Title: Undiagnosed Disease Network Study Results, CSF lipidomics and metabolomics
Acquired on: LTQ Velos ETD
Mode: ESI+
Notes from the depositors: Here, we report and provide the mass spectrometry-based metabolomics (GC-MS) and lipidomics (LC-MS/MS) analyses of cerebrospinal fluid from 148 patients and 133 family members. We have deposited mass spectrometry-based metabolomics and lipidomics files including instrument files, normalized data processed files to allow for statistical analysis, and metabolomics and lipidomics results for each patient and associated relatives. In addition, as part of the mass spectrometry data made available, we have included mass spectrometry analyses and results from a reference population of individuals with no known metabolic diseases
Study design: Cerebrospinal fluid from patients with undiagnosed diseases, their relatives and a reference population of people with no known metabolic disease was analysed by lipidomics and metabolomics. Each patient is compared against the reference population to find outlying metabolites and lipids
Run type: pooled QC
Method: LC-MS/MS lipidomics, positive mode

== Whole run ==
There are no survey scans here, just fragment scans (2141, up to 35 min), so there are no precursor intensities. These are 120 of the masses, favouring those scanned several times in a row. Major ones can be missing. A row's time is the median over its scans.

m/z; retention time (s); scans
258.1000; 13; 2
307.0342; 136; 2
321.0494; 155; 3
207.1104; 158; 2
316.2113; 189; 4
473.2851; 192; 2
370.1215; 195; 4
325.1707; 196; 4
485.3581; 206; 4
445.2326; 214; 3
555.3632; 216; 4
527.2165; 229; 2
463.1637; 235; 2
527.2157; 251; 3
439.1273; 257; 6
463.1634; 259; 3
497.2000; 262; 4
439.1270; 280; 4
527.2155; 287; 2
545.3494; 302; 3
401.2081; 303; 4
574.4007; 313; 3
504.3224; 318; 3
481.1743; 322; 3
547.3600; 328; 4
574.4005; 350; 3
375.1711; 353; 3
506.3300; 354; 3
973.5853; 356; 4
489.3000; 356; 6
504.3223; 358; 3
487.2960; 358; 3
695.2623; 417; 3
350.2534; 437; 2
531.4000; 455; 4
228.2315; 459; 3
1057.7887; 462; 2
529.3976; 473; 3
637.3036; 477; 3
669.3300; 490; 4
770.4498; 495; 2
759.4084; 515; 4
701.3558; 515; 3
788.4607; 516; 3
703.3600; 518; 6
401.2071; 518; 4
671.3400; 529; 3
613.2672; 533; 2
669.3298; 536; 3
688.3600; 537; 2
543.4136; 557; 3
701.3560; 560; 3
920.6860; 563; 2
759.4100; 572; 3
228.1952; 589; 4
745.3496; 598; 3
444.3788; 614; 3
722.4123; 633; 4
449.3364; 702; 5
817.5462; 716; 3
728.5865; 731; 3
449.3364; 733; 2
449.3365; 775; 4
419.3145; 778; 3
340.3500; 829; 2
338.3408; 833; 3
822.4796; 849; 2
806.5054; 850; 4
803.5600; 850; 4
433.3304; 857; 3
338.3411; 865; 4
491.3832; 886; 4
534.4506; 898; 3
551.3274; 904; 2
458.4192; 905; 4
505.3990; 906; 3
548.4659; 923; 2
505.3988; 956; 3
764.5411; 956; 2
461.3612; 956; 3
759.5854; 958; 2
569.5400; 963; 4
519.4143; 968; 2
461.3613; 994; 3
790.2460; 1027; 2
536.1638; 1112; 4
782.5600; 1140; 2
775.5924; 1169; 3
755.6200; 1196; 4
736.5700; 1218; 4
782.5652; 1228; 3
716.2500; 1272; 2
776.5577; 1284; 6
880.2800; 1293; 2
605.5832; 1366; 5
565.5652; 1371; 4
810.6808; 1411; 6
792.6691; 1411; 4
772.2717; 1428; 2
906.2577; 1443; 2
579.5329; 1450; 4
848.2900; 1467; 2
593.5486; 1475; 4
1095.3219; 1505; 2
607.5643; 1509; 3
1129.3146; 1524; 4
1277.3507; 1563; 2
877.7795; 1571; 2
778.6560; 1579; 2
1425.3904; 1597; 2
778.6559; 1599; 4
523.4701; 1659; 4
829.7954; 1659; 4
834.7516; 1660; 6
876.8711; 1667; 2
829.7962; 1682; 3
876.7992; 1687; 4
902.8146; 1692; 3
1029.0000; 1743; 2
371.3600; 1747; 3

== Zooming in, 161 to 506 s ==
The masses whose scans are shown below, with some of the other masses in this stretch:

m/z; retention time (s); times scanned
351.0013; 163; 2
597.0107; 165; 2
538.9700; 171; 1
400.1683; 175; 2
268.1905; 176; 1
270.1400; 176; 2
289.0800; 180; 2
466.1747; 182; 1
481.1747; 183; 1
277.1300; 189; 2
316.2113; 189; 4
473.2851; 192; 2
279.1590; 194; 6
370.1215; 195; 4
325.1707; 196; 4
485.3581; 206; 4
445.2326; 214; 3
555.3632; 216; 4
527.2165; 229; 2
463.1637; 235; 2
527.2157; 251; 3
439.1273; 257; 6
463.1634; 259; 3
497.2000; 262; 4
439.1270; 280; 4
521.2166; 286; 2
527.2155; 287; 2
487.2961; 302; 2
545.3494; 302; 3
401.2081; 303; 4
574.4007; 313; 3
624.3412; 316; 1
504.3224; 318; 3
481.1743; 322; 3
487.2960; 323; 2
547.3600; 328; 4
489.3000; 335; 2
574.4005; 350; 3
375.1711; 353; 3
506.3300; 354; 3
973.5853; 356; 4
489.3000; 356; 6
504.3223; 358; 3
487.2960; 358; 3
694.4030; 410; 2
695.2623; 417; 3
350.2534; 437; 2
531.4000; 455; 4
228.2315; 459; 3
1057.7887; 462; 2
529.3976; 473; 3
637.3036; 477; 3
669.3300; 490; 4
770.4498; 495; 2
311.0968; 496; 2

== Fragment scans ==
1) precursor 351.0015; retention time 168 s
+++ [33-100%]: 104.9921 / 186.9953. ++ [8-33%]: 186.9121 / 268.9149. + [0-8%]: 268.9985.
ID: Reads as salt cluster ion (C8H12O8Na5+).

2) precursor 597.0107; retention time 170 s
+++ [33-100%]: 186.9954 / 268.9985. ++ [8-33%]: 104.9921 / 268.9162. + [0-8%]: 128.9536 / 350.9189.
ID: Reads as salt cluster ion (C14H21O14Na8+).

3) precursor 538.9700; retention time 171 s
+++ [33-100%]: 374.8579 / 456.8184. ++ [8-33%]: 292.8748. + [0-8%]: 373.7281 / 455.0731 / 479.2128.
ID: Likely inorganic or metal-containing ion. A better scan would help confirm this.

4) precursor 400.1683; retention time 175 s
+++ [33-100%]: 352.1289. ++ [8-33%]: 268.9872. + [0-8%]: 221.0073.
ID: Composition C21H26N3O3S+; not identified further. A better scan would help confirm this. Some main peaks are unassigned, so the spectrum may be mixed.

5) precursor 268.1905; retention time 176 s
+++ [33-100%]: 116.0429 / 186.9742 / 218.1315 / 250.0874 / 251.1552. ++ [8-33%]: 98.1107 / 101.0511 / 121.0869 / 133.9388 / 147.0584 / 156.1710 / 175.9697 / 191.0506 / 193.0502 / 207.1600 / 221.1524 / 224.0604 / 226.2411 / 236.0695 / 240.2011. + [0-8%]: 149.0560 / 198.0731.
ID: Best ion formula, uncertain: C15H26NO3+. A better scan would help confirm this. Some main peaks are unassigned, so the spectrum may be mixed.

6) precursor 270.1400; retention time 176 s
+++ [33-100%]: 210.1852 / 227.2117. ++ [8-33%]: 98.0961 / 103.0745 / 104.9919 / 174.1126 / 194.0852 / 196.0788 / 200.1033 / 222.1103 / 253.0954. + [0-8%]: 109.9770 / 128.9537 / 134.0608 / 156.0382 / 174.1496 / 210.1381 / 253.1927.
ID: Not annotated.

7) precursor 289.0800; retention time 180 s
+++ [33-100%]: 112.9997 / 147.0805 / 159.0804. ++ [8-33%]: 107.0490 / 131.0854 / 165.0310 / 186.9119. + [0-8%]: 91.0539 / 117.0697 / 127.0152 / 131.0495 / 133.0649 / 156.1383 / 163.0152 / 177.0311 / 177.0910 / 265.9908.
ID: Low-mass fragments fit 131.0854 C10H11+, 107.0490 C7H7O+.

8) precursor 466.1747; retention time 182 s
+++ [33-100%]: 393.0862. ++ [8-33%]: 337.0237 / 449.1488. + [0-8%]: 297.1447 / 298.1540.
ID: Unassigned.

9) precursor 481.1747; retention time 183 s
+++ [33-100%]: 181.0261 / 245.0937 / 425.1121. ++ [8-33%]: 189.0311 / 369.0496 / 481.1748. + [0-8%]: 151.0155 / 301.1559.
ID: Neutral losses: C4H8 to 425.1121. Formula candidates: C20H35O9P2+ 0.17.

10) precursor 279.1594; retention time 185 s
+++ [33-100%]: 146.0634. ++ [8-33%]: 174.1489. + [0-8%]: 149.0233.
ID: Best ion formula, uncertain: C16H23O4+. A better scan would help confirm this. Some main peaks are unassigned, so the spectrum may be mixed.

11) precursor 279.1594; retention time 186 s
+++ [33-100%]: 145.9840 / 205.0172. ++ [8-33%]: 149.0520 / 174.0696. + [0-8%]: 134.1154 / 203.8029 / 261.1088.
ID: Best ion formula, uncertain: C16H23O4+. A better scan would help confirm this. Some main peaks are unassigned, so the spectrum may be mixed.

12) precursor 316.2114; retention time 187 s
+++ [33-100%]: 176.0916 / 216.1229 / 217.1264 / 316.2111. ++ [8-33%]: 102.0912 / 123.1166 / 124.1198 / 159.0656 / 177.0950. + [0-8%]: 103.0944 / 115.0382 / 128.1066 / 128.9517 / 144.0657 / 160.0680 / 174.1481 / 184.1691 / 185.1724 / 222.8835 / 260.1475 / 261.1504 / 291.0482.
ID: Composition C16H30NO5+; not identified further.
Assigned peaks:
- 102.0912 C5H12NO+
- 123.1166 C9H15+
- 159.0656 C7H11O4+
- 174.1481 C9H20NO2+
- 176.0916 C7H14NO4+
- 216.1229 C10H18NO4+
- 316.2111 C16H30NO5+ (precursor)

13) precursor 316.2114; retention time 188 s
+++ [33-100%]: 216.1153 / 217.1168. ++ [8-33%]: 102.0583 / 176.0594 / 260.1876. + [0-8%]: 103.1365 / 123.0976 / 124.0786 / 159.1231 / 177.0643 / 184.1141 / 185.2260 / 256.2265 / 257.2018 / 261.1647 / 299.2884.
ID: Composition C16H30NO5+; not identified further. A better scan would help confirm this.

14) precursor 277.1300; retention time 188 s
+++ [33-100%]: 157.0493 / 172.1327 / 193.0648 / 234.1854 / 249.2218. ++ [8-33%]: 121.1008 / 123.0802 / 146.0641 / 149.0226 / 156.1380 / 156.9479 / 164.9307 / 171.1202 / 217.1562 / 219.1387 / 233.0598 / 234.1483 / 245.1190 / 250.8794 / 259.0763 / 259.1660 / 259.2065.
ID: Low-mass fragments fit 156.1380 C9H18NO+, 123.0802 C8H11O+, 121.1008 C9H13+.

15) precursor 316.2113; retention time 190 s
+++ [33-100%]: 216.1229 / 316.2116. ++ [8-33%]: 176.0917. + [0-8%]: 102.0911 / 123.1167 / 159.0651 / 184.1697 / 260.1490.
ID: Tentatively COC(=O)CCC(=O)OCCN1C(C)(C)CC(O)CC1(C)C (C16H29NO5, [M+H]+).
Structure candidates for C16H29NO5 [M+H]+, most likely first:
- COC(=O)CCC(=O)OCCN1C(C)(C)CC(O)CC1(C)C, p=0.65
- C=C(CC(=O)OC)OOCCN1C(C)(C)CC(O)CC1(C)C, p=0.06
- COC(=O)CCC(=O)OCCN1C(C)(C)CCC(O)C1(C)C, p=0.03
- something else, p=0.26
Assigned peaks:
- 102.0911 C5H12NO+
- 123.1167 C9H15+
- 159.0651 C7H11O4+
- 176.0917 C7H14NO4+
- 216.1229 C10H18NO4+
- 316.2116 C16H30NO5+ (precursor)

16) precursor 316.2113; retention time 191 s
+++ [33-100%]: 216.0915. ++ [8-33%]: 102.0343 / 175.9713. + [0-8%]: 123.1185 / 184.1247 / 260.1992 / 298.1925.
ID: Composition C16H30NO5+; not identified further. A better scan would help confirm this. Some main peaks are unassigned, so the spectrum may be mixed.

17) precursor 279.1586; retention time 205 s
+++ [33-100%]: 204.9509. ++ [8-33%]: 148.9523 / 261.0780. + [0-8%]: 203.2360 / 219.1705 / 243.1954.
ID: Composition C16H23O4+; not identified further. A better scan would help confirm this. Some main peaks are unassigned, so the spectrum may be mixed.

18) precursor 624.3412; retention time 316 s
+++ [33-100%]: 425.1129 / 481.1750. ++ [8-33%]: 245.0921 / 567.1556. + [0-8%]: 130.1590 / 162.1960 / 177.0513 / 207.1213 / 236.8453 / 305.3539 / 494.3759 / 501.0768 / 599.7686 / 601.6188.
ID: Low-mass fragments fit 130.1590 C8H20N+. Formula candidates: C38H46N3O5+ 0.15.

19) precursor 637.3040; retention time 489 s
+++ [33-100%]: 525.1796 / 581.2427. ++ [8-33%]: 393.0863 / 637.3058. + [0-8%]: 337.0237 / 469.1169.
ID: Neutral losses: C4H8 to 581.2427. Formula candidates: C29H49O15+ 0.54; C27H50NaO15+ 0.32. If right, neutral C29H48O15, [M+H]+. Assuming C29H49O15+: peaks explained: 581.2427 C25H41O15+, 525.1796 C21H33O15+, 469.1169 C17H25O15+, 393.0863 C11H21O15+.

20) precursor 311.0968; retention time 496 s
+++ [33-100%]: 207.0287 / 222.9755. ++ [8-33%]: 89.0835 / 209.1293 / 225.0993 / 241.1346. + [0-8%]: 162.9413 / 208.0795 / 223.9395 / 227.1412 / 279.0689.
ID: Likely siloxane background ion. A better scan would help confirm this.

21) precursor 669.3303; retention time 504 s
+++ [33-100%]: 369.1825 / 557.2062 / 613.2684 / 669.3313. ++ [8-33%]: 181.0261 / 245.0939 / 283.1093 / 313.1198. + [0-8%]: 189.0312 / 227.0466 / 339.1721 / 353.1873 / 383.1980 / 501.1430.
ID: Neutral losses: C4H8 to 613.2684. Formula candidates: C41H46N2NaO5+ 0.12.

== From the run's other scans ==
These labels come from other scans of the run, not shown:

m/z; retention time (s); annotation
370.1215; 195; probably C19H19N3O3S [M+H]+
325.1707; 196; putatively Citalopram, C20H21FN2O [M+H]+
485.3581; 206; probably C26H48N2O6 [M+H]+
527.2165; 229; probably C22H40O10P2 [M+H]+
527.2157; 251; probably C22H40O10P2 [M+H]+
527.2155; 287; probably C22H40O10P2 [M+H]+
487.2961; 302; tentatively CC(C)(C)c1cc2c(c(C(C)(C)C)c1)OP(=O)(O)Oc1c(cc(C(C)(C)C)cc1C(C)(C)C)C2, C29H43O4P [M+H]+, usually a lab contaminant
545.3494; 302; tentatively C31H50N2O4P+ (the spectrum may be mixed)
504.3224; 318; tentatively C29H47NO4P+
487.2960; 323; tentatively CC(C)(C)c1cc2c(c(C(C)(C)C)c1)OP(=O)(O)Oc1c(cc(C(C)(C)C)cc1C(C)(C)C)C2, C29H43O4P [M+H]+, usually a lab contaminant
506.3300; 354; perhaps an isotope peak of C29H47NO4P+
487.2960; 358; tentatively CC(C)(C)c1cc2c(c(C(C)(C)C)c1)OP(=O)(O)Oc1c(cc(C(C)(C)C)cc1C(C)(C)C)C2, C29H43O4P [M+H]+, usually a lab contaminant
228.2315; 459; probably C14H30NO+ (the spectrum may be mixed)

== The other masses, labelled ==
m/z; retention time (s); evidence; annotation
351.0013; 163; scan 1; probably a salt cluster ion
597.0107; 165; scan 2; probably a salt cluster ion
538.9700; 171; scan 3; probably an inorganic or metal-containing ion
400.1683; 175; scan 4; probably C21H26N3O3S+ (the spectrum may be mixed)
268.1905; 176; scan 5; tentatively C15H26NO3+ (the spectrum may be mixed)
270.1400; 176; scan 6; no label
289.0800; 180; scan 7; no label
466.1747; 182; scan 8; no label
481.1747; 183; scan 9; no label
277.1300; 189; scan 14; no label
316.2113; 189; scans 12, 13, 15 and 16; tentatively COC(=O)CCC(=O)OCCN1C(C)(C)CC(O)CC1(C)C, C16H29NO5 [M+H]+, usually a lab contaminant
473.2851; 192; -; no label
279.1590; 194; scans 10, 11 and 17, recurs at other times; tentatively C16H23O4+ (the spectrum may be mixed) (perhaps background, or a peak's tail)
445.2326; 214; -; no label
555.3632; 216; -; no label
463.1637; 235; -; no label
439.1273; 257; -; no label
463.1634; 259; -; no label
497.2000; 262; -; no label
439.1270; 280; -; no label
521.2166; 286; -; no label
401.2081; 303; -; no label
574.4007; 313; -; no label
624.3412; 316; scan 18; no label
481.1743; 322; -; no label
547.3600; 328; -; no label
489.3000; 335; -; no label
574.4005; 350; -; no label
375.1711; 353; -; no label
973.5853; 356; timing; probably [2M+H]+ of the molecule that gives 487.2960 (C29H43O4P), usually a lab contaminant
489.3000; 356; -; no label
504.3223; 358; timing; probably [M+NH4]+ of the molecule that gives 487.2960 (C29H43O4P), usually a lab contaminant
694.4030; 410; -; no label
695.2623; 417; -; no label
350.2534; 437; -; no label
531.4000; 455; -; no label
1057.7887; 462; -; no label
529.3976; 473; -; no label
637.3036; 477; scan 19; no label
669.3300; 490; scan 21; no label
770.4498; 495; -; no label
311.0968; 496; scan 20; probably a siloxane background ion

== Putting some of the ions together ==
- At 358 s, 3 masses probably come from one molecule, tentatively CC(C)(C)c1cc2c(c(C(C)(C)C)c1)OP(=O)(O)Oc1c(cc(C(C)(C)C)cc1C(C)(C)C)C2 (C29H43O4P), usually a lab contaminant: 487.2960 [M+H]+, 504.3223 [M+NH4]+ and 973.5853 [2M+H]+.